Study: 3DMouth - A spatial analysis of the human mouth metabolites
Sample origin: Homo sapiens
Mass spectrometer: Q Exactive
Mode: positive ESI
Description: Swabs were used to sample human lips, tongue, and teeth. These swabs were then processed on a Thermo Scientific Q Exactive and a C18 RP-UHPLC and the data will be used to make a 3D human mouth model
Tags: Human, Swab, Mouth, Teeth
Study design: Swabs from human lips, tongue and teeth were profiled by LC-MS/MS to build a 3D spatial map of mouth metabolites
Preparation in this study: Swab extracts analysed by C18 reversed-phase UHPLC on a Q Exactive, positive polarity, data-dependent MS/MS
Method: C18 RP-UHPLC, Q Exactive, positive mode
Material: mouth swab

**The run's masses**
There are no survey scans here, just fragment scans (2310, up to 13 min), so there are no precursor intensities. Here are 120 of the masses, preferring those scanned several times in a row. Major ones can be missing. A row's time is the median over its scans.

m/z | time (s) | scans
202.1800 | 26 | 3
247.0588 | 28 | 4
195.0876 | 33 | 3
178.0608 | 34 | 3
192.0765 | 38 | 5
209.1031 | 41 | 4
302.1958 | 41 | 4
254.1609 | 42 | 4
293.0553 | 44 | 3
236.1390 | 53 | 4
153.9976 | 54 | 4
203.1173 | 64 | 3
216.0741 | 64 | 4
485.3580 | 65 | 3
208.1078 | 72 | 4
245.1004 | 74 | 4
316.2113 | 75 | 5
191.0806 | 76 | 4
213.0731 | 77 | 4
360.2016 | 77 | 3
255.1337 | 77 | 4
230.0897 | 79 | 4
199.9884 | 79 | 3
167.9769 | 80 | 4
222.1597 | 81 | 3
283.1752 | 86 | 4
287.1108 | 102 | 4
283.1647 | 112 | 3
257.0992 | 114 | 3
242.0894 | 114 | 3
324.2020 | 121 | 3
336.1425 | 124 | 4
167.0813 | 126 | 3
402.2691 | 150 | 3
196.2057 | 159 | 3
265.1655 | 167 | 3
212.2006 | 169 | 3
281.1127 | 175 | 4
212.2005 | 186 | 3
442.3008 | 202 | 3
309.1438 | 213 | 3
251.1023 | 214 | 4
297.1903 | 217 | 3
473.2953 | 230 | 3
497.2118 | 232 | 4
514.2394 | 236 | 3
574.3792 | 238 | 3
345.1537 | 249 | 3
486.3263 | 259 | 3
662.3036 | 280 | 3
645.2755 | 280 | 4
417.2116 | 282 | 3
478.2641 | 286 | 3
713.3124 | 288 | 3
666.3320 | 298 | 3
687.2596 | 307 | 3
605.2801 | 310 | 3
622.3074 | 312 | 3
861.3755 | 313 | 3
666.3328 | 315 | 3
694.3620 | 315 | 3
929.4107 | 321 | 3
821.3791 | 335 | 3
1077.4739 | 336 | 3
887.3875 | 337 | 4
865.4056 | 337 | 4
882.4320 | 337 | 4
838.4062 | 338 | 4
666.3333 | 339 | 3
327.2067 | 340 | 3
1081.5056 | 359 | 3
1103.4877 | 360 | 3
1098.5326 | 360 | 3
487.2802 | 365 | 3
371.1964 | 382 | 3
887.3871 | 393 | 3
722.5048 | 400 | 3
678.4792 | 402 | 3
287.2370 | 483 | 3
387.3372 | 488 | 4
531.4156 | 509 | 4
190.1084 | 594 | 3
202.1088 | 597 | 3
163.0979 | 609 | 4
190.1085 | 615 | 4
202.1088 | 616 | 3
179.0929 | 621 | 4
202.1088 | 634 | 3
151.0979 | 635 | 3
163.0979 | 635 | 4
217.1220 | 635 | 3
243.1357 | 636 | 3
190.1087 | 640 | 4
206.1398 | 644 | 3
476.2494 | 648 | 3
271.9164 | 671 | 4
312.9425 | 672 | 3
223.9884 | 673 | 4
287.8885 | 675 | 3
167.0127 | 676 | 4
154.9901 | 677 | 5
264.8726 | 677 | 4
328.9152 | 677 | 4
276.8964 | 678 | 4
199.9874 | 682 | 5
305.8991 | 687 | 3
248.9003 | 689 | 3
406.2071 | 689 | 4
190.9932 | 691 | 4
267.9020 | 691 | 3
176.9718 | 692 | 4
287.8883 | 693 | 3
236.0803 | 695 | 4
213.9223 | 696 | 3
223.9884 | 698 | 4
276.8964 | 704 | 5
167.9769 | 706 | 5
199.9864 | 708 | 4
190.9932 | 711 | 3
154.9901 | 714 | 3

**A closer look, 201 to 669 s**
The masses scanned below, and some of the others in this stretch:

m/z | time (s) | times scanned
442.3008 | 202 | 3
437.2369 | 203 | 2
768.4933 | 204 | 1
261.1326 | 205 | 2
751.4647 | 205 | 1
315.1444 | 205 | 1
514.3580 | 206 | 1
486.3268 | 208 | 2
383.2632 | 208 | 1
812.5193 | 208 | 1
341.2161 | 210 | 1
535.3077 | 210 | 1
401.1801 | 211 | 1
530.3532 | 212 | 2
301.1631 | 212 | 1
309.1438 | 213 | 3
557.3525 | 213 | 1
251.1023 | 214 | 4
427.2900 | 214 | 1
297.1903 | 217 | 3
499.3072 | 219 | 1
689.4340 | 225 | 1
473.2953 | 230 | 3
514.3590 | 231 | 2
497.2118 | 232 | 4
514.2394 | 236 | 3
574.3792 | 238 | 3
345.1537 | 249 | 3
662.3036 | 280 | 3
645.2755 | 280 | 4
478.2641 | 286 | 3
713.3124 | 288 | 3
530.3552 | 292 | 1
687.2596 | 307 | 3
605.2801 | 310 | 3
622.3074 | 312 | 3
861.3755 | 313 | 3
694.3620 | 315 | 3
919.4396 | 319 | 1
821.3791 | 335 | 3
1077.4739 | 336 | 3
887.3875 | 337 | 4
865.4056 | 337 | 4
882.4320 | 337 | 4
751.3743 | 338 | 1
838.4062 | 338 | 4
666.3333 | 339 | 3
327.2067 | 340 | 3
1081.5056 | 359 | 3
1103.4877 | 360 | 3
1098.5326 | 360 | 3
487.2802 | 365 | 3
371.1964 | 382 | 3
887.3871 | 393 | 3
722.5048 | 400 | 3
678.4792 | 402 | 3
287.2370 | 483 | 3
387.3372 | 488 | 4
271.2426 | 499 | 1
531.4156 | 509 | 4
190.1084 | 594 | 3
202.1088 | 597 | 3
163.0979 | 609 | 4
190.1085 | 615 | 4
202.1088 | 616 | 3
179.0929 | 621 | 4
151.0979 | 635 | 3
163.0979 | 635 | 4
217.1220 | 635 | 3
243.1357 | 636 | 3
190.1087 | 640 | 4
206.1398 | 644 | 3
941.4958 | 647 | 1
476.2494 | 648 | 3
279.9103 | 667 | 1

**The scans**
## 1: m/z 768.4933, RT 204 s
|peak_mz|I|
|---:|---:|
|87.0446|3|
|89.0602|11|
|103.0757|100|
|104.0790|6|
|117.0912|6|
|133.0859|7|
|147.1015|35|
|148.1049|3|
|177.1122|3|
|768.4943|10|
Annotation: Tentatively COCCOCCOCCOCCOCCOCCOCCOCCOCCOCCOCCOCCOCCOCCOCCOCCOC (C34H70O17, [M+NH4]+). Likely class: Organooxygen compounds.
Fragment ions:
- 89.0602 = C4H9O2+
- 103.0757 = C5H11O2+
- 117.0912 = C6H13O2+
- 147.1015 = C7H15O3+
- 768.4943 = precursor
Ranked candidates for C34H70O17 [M+NH4]+:
- COCCOCCOCCOCCOCCOCCOCCOCCOCCOCCOCCOCCOCCOCCOCCOCCOC, p=0.64
- not listed, p=0.36

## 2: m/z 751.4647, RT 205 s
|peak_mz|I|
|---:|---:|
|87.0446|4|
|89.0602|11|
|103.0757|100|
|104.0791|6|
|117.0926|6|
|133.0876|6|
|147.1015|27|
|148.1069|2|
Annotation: Elutes with scan 1, and together they fit one molecule, C34H70O17, as [M+NH4]+ there and [M+H]+ here. That would make the ion C34H71O17+.
Fragment ions:
- 89.0602 = C4H9O2+
- 103.0757 = C5H11O2+
- 117.0926 = C6H13O2+
- 147.1015 = C7H15O3+
Ranked candidates for C34H70O17 [M+H]+:
- COCCOCCOCCOCCOCCOCCOCCOCCOCCOCCOCCOCCOCCOCCOCCOCCOC, p=0.46
- not listed, p=0.54

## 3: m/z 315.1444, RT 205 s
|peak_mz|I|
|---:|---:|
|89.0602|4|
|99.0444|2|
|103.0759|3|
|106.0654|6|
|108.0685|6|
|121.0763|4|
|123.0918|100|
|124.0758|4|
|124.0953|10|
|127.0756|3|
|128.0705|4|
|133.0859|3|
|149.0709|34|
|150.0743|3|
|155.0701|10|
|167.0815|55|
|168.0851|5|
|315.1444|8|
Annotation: Ranked ion formulas (unconfirmed): C16H19N4O3+ 0.41. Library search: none.

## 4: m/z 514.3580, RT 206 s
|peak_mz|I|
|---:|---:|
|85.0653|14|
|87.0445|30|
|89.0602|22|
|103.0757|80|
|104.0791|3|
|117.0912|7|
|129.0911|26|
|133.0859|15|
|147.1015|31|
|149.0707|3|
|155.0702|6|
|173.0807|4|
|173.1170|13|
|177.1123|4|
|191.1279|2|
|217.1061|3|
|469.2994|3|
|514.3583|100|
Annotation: Fragments with one fitting formula: 89.0602 C4H9O2+, 87.0445 C4H7O2+. Ranked ion formulas (unconfirmed): C24H52NO10+ 0.21. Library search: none.

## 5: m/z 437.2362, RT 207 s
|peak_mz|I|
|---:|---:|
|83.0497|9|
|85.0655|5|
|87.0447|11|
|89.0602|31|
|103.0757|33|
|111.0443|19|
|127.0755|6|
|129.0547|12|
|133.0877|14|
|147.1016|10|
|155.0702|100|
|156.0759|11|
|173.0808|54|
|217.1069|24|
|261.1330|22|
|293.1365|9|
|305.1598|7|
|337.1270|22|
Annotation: Ion C20H37O10+, likely [M+H]+ of C20H36O10; structure open.
Fragment ions:
- 83.0497 = C5H7O+
- 85.0655 = C5H9O+
- 87.0447 = C4H7O2+
- 89.0602 = C4H9O2+
- 103.0757 = C5H11O2+
- 111.0443 = C6H7O2+
- 127.0755 = C7H11O2+
- 129.0547 = C6H9O3+
- 147.1016 = C7H15O3+
- 173.0808 = C8H13O4+
- 217.1069 = C10H17O5+
- 261.1330 = C12H21O6+ (C8H16O4 lost)
- 305.1598 = C14H25O7+ (C6H12O3 lost)
Ranked candidates for C20H36O10 [M+H]+:
- O=C1CCCCC(=O)OCCOCCOCCOCCOCCOCCOCCO1 (in silico), p=0.14
- not listed, p=0.86

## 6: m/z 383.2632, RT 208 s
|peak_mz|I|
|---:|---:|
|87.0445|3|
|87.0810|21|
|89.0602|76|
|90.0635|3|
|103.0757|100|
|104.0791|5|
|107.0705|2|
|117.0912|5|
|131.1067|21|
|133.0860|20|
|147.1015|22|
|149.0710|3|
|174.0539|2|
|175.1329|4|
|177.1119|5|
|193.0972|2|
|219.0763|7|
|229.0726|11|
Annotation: Tentatively CCCOCCOCCOCCOCCOCCOCCOCCOC (C18H38O8, [M+H]+). Likely class: Organooxygen compounds.
Fragment ions:
- 87.0810 = C5H11O+
- 89.0602 = C4H9O2+
- 103.0757 = C5H11O2+
- 117.0912 = C6H13O2+
- 131.1067 = C7H15O2+
- 147.1015 = C7H15O3+
- 175.1329 = C9H19O3+
- 177.1119 = C8H17O4+
Ranked candidates for C18H38O8 [M+H]+:
- CCCOCCOCCOCCOCCOCCOCCOCCOC, p=0.52
- COCCOCCOCCOCCOCCOCCOCCOC(C)C, p=0.13
- not listed, p=0.35

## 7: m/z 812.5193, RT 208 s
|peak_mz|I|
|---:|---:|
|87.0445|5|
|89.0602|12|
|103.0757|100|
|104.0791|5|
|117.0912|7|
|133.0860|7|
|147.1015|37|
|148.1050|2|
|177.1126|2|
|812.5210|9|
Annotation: Tentatively COCCOCCOCCOCCOCCOCCOCCOCCOCCOCCOCCOCCOCCOCCOCCOCCOCCOC (C36H74O18, [M+NH4]+). Likely class: Organooxygen compounds.
Fragment ions:
- 87.0445 = C4H7O2+
- 89.0602 = C4H9O2+
- 103.0757 = C5H11O2+
- 117.0912 = C6H13O2+
- 147.1015 = C7H15O3+
- 812.5210 = precursor
Ranked candidates for C36H74O18 [M+NH4]+:
- COCCOCCOCCOCCOCCOCCOCCOCCOCCOCCOCCOCCOCCOCCOCCOCCOCCOC, p=0.58
- COCCOCCOCCOCCOCCOCC(COCCOCCOCCOCCOCCOC)OCCOCCOCCOCCOCCOC, p=0.05
- not listed, p=0.37

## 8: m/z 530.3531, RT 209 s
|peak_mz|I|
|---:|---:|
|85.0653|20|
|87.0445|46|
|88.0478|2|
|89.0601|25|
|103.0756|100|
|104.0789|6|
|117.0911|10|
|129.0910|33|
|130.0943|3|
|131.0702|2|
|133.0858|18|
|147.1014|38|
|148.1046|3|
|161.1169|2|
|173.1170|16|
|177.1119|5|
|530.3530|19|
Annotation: Tentatively C=CCOCCOCCOCCOCCOCCOCCOCCOCCOCCOCCOC (C24H48O11, [M+NH4]+). Likely class: Organooxygen compounds.
Fragment ions:
- 85.0653 = C5H9O+
- 87.0445 = C4H7O2+
- 89.0601 = C4H9O2+
- 103.0756 = C5H11O2+
- 117.0911 = C6H13O2+
- 129.0910 = C7H13O2+
- 147.1014 = C7H15O3+
- 173.1170 = C9H17O3+
- 177.1119 = C8H17O4+
- 530.3530 = precursor
Ranked candidates for C24H48O11 [M+NH4]+:
- C=CCOCCOCCOCCOCCOCCOCCOCCOCCOCCOCCOC, p=0.53
- C=COCCCOCCOCCOCCOCCOCCOCCOCCOCCOCCOC, p=0.03
- not listed, p=0.44

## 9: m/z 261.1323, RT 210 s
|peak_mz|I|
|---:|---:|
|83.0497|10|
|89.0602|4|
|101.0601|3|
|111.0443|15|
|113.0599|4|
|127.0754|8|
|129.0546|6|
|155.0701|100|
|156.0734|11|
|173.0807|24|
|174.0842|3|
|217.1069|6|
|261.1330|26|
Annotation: Best ion formula, uncertain: C12H21O6+. May be an in-source fragment.
Fragment ions:
- 83.0497 = C5H7O+ (C7H14O5 lost)
- 89.0602 = C4H9O2+ (C8H12O4 lost)
- 111.0443 = C6H7O2+ (C6H14O4 lost)
- 113.0599 = C6H9O2+ (C6H12O4 lost)
- 127.0754 = C7H11O2+ (C5H10O4 lost)
- 129.0546 = C6H9O3+ (C6H12O3 lost)
- 173.0807 = C8H13O4+ (C4H8O2 lost)
- 217.1069 = C10H17O5+ (C2H4O lost)
- 261.1330 = precursor

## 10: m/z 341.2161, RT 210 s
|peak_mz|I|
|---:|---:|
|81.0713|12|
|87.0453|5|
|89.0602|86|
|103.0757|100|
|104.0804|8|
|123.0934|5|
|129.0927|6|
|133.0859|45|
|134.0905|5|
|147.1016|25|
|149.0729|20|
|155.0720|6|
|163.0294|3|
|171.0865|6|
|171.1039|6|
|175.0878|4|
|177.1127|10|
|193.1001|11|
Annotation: Tentatively COCCOCCOCCOCCOCCOCCOCCO or a related isomer (C15H32O8, [M+H]+). Likely class: Organooxygen compounds.
Fragment ions:
- 81.0713 = C6H9+
- 87.0453 = C4H7O2+
- 89.0602 = C4H9O2+
- 103.0757 = C5H11O2+
- 129.0927 = C7H13O2+
- 147.1016 = C7H15O3+ (C8H18O5 lost)
- 177.1127 = C8H17O4+ (C7H16O4 lost)
Ranked candidates for C15H32O8 [M+H]+:
- COCCOCCOCCOCCOCCOCCOCCO, p=0.48
- not listed, p=0.52

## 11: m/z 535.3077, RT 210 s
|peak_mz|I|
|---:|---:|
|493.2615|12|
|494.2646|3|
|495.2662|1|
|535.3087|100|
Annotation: Comes out with scan 8, and together they fit one molecule, C24H48O11, as [M+NH4]+ there and [M+Na]+ here. Tentatively C=CCOCCOCCOCCOCCOCCOCCOCCOCCOCCOCCOC (C24H48O11, [M+Na]+). A better scan would help confirm this.
Fragment ions:
- 493.2615 = C21H42NaO11+ (C3H6 lost)
- 535.3087 = precursor
Ranked candidates for C24H48O11 [M+Na]+:
- C=CCOCCOCCOCCOCCOCCOCCOCCOCCOCCOCCOC, p=0.52
- not listed, p=0.48

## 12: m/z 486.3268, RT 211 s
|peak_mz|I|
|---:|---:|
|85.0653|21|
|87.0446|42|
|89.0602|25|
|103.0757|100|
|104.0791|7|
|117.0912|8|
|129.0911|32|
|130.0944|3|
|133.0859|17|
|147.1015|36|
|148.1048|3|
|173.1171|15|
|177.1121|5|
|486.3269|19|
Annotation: Tentatively C=CCOCCOCCOCCOCCOCCOCCOCCOCCOCCOC (C22H44O10, [M+NH4]+). Likely class: Organooxygen compounds.
Fragment ions:
- 85.0653 = C5H9O+
- 87.0446 = C4H7O2+
- 89.0602 = C4H9O2+
- 103.0757 = C5H11O2+
- 117.0912 = C6H13O2+
- 129.0911 = C7H13O2+
- 147.1015 = C7H15O3+
- 173.1171 = C9H17O3+
- 177.1121 = C8H17O4+
- 486.3269 = precursor
Ranked candidates for C22H44O10 [M+NH4]+:
- C=CCOCCOCCOCCOCCOCCOCCOCCOCCOCCOC, p=0.61
- not listed, p=0.39

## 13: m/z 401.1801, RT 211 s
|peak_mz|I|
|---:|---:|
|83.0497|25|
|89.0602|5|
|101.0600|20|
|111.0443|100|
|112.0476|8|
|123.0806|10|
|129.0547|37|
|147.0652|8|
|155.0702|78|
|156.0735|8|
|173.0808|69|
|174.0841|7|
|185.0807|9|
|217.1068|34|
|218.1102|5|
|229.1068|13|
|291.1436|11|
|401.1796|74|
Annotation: Likely magnesium adduct ion: MgC13H33N2O8S+.

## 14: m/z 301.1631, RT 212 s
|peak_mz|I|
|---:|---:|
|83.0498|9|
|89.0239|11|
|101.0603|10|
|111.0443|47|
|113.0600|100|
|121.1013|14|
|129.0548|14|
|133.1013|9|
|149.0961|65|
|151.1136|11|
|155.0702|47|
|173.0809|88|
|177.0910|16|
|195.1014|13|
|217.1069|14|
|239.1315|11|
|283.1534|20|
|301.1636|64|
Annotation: Best ion formula, uncertain: C13H26NaO6+. This ion alone may not settle the call.
Fragment ions:
- 83.0498 = C5H7O+
- 89.0239 = C3H5O3+
- 101.0603 = C5H9O2+
- 111.0443 = C6H7O2+
- 113.0600 = C6H9O2+
- 121.1013 = C9H13+
- 129.0548 = C6H9O3+
- 149.0961 = C10H13O+
- 151.1136 = C10H15O+
- 173.0809 = C8H13O4+
- 177.0910 = C11H13O2+
- 283.1534 = C13H24NaO5+ (H2O lost)
- 301.1636 = precursor

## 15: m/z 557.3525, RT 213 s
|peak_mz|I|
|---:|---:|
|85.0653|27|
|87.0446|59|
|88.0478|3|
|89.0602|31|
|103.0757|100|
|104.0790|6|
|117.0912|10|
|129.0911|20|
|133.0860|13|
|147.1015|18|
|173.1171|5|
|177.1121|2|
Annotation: Tentatively C=CCOCCOCCOCCOCCOCCOCCOCCOCCOCCOCCOCCOC (C26H52O12, [M+H]+). Likely class: Organooxygen compounds.
Fragment ions:
- 85.0653 = C5H9O+
- 87.0446 = C4H7O2+
- 89.0602 = C4H9O2+
- 103.0757 = C5H11O2+
- 117.0912 = C6H13O2+
- 129.0911 = C7H13O2+
- 147.1015 = C7H15O3+
- 173.1171 = C9H17O3+
Ranked candidates for C26H52O12 [M+H]+:
- C=CCOCCOCCOCCOCCOCCOCCOCCOCCOCCOCCOCCOC, p=0.61
- COCCOCCOCCOCCOCCOCCOCCOCCOCCOCCOC1CCCCO1, p=0.06
- C=COCCCOCCOCCOCCOCCOCCOCCOCCOCCOCCOCCOC, p=0.03
- not listed, p=0.30

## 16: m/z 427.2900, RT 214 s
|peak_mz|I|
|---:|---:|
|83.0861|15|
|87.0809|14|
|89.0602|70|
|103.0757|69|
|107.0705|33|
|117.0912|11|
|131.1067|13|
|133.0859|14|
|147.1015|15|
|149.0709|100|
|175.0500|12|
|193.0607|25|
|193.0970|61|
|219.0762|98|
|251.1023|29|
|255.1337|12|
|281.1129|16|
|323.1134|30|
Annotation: Best ion formula, uncertain: C20H43O9+. Some main peaks are unassigned, so the spectrum may be mixed.

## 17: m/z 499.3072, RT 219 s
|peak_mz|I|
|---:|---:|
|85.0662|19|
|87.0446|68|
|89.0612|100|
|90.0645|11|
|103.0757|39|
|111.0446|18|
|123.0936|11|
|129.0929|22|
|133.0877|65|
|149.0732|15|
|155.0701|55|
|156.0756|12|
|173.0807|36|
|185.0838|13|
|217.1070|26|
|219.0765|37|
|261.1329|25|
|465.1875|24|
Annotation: Fragments with one fitting formula: 129.0929 C7H13O2+, 123.0936 C7H11N2+, 89.0612 C4H9O2+, 87.0446 C4H7O2+, 85.0662 C5H9O+. Formula: undetermined. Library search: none.

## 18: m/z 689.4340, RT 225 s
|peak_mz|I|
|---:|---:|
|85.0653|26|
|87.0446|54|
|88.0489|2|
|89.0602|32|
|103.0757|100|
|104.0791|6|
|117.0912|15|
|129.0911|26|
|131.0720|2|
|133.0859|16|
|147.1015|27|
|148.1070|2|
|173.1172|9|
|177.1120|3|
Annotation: Best ion formula, uncertain: C32H65O15+.
Fragment ions:
- 85.0653 = C5H9O+
- 87.0446 = C4H7O2+
- 89.0602 = C4H9O2+
- 103.0757 = C5H11O2+
- 117.0912 = C6H13O2+
- 129.0911 = C7H13O2+
- 147.1015 = C7H15O3+
- 173.1172 = C9H17O3+

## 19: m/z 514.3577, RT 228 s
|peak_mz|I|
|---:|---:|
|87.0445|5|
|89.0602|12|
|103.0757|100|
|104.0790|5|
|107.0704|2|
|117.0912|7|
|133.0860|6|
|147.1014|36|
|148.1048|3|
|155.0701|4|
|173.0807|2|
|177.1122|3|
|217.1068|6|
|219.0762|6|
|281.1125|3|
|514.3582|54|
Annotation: Ion formula C24H52NO10+; adduct and structure open. This ion alone may not settle the call.
Fragment ions:
- 87.0445 = C4H7O2+
- 89.0602 = C4H9O2+
- 103.0757 = C5H11O2+
- 117.0912 = C6H13O2+
- 147.1014 = C7H15O3+
- 217.1068 = C10H17O5+
- 514.3582 = precursor

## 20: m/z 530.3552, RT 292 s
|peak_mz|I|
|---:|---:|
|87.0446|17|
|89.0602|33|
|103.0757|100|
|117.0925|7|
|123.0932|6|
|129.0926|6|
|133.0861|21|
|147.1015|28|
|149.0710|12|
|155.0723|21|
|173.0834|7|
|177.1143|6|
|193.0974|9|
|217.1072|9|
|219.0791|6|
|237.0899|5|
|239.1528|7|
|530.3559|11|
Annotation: Ion formula C24H52NO11+; adduct and structure open.
Fragment ions:
- 87.0446 = C4H7O2+
- 89.0602 = C4H9O2+
- 103.0757 = C5H11O2+
- 117.0925 = C6H13O2+
- 129.0926 = C7H13O2+
- 147.1015 = C7H15O3+
- 177.1143 = C8H17O4+
- 217.1072 = C10H17O5+
- 219.0791 = C16H11O+
- 237.0899 = C16H13O2+
- 530.3559 = precursor

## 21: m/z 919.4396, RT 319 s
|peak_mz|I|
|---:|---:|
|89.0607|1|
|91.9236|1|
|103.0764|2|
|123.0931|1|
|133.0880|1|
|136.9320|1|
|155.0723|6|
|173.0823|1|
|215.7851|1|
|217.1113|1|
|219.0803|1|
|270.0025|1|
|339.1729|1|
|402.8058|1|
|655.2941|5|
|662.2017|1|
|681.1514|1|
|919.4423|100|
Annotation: Fragments with one fitting formula: 123.0931 C7H11N2+, 89.0607 C4H9O2+. Formula: undetermined. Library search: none.

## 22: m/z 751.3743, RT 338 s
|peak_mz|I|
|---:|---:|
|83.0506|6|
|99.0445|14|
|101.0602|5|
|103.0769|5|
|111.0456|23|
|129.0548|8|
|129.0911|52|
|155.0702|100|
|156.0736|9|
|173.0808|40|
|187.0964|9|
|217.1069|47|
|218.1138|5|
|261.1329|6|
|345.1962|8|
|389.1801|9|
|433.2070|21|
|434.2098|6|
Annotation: Fragments with one fitting formula: 111.0456 C6H7O2+, 83.0506 C5H7O+. Formula: undetermined. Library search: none.

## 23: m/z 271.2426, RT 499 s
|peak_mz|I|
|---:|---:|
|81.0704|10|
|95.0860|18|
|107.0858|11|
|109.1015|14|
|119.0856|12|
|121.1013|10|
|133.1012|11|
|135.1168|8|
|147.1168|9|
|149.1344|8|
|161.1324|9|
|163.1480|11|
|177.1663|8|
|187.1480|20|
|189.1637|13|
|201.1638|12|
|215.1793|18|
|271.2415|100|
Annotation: Ion formula C20H31+; adduct and structure open.
Fragment ions:
- 81.0704 = C6H9+ (C14H22 lost)
- 95.0860 = C7H11+ (C13H20 lost)
- 107.0858 = C8H11+ (C12H20 lost)
- 109.1015 = C8H13+ (C12H18 lost)
- 119.0856 = C9H11+ (C11H20 lost)
- 121.1013 = C9H13+ (C11H18 lost)
- 135.1168 = C10H15+ (C10H16 lost)
- 147.1168 = C11H15+ (C9H16 lost)
- 149.1344 = C11H17+ (C9H14 lost)
- 161.1324 = C12H17+ (C8H14 lost)
- 163.1480 = C12H19+ (C8H12 lost)
- 187.1480 = C14H19+ (C6H12 lost)
- 189.1637 = C14H21+ (C6H10 lost)
- 201.1638 = C15H21+ (C5H10 lost)
- 215.1793 = C16H23+ (C4H8 lost)
- 271.2415 = precursor

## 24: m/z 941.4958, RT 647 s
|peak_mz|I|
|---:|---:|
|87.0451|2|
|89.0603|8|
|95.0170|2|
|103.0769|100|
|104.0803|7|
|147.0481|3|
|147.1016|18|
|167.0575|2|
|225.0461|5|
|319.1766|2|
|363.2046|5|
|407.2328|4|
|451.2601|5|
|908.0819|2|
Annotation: Fragments with one fitting formula: 103.0769 C5H11O2+, 89.0603 C4H9O2+. Formula: undetermined. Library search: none.

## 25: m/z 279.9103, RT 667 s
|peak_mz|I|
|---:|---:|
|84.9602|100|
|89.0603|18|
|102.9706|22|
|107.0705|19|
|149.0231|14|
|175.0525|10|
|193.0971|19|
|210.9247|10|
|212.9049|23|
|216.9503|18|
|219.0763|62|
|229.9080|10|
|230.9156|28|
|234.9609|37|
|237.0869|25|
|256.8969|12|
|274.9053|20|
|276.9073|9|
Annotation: Likely inorganic or metal-containing ion.

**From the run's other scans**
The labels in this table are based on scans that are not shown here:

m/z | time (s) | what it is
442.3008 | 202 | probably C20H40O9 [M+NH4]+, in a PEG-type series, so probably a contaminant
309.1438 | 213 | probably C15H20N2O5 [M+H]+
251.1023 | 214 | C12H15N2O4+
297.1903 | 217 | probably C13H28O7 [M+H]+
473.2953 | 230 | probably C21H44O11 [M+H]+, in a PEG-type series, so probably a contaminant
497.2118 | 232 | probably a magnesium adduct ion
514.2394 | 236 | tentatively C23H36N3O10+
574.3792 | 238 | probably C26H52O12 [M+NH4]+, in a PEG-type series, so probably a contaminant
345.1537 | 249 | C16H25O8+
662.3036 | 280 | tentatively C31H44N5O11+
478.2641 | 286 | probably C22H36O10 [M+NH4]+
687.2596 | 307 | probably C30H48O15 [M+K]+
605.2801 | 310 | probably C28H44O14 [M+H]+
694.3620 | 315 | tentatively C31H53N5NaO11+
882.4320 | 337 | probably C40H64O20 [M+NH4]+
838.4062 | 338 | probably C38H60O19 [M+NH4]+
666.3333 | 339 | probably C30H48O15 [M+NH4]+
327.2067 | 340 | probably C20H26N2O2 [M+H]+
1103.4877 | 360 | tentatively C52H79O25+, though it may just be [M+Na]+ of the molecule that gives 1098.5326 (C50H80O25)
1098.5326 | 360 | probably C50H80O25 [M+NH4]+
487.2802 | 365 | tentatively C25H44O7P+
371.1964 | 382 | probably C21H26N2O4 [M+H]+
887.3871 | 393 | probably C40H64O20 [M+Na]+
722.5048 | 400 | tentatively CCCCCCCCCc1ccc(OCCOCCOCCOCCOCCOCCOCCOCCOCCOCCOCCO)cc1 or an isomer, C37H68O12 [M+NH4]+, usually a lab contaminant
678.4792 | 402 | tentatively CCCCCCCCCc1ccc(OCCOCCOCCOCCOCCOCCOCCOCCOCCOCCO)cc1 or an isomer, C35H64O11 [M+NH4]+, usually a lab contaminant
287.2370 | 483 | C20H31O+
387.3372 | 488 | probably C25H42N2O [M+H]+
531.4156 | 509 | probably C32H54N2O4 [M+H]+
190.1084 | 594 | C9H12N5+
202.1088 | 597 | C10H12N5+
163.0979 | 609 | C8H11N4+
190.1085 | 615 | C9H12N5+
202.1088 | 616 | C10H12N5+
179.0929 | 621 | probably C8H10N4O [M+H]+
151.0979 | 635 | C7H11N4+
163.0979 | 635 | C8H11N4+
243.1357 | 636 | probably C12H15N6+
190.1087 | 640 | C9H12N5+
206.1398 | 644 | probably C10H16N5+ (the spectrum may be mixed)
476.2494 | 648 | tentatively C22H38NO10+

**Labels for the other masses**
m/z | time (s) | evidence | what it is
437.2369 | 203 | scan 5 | probably C20H36O10 [M+H]+, in a PEG-type series, so probably a contaminant
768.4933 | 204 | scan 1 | tentatively COCCOCCOCCOCCOCCOCCOCCOCCOCCOCCOCCOCCOCCOCCOCCOCCOC, C34H70O17 [M+NH4]+, usually a lab contaminant
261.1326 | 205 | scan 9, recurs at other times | tentatively C12H21O6+ (perhaps background, or a peak's tail)
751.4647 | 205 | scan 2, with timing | probably [M+H]+ of the molecule that gives 768.4933 (C34H70O17), usually a lab contaminant
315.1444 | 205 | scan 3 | unknown
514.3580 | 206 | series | likely a PEG-type polymer or detergent, one of a series 44.026 Da apart in neutral mass
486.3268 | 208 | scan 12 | tentatively C=CCOCCOCCOCCOCCOCCOCCOCCOCCOCCOC, C22H44O10 [M+NH4]+, usually a lab contaminant
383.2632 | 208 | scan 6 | tentatively CCCOCCOCCOCCOCCOCCOCCOCCOC, C18H38O8 [M+H]+, usually a lab contaminant
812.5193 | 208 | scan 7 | tentatively COCCOCCOCCOCCOCCOCCOCCOCCOCCOCCOCCOCCOCCOCCOCCOCCOCCOC, C36H74O18 [M+NH4]+, usually a lab contaminant
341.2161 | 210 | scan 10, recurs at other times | tentatively COCCOCCOCCOCCOCCOCCOCCO or an isomer, C15H32O8 [M+H]+, usually a lab contaminant (perhaps background, or a peak's tail)
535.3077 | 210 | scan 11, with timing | probably [M+Na]+ of the molecule that gives 530.3532 (tentatively C=CCOCCOCCOCCOCCOCCOCCOCCOCCOCCOCCOC), usually a lab contaminant
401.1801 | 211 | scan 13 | probably a magnesium adduct ion
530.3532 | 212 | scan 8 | tentatively C=CCOCCOCCOCCOCCOCCOCCOCCOCCOCCOCCOC, C24H48O11 [M+NH4]+, usually a lab contaminant
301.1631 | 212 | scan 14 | tentatively C13H26NaO6+
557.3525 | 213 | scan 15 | tentatively C=CCOCCOCCOCCOCCOCCOCCOCCOCCOCCOCCOCCOC, C26H52O12 [M+H]+, usually a lab contaminant
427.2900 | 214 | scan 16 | tentatively C20H43O9+ (the spectrum may be mixed)
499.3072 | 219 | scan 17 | unknown
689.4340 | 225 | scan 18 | tentatively C32H65O15+, in a PEG-type series, so probably a contaminant
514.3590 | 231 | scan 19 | probably C24H52NO10+, in a PEG-type series, so probably a contaminant
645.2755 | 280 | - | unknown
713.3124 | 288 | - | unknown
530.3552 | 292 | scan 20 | C24H52NO11+, in a PEG-type series, so probably a contaminant
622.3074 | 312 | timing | probably [M+NH4]+ of the molecule that gives 605.2801 (C28H44O14)
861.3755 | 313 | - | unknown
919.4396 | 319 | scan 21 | unknown
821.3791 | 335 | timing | probably [M+H]+ of the molecule that gives 838.4062 (C38H60O19)
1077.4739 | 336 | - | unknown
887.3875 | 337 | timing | probably [M+Na]+ of the molecule that gives 882.4320 (C40H64O20)
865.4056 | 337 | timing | probably [M+H]+ of the molecule that gives 882.4320 (C40H64O20)
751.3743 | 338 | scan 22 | unknown
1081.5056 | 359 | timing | probably [M+H]+ of the molecule that gives 1098.5326 (C50H80O25)
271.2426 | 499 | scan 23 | C20H31+
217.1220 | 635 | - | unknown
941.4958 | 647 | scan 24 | unknown
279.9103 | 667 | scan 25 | probably an inorganic or metal-containing ion

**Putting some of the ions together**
- At 204 s, 2 masses probably come from one molecule, tentatively COCCOCCOCCOCCOCCOCCOCCOCCOCCOCCOCCOCCOCCOCCOCCOCCOC (C34H70O17), usually a lab contaminant: 768.4933 [M+NH4]+ and 751.4647 [M+H]+.
- At 212 s, 2 masses probably come from one molecule, tentatively C=CCOCCOCCOCCOCCOCCOCCOCCOCCOCCOCCOC (C24H48O11), usually a lab contaminant: 530.3532 [M+NH4]+ and 535.3077 [M+Na]+.
- At 310 s, 2 masses probably come from one molecule, C28H44O14: 605.2801 [M+H]+ and 622.3074 [M+NH4]+.
- At 337 s, 3 masses probably come from one molecule, C40H64O20: 882.4320 [M+NH4]+, 865.4056 [M+H]+ and 887.3875 [M+Na]+.
- At 338 s, 2 masses probably come from one molecule, C38H60O19: 838.4062 [M+NH4]+ and 821.3791 [M+H]+.
- At 360 s, 2 masses probably come from one molecule, C50H80O25: 1098.5326 [M+NH4]+ and 1081.5056 [M+H]+.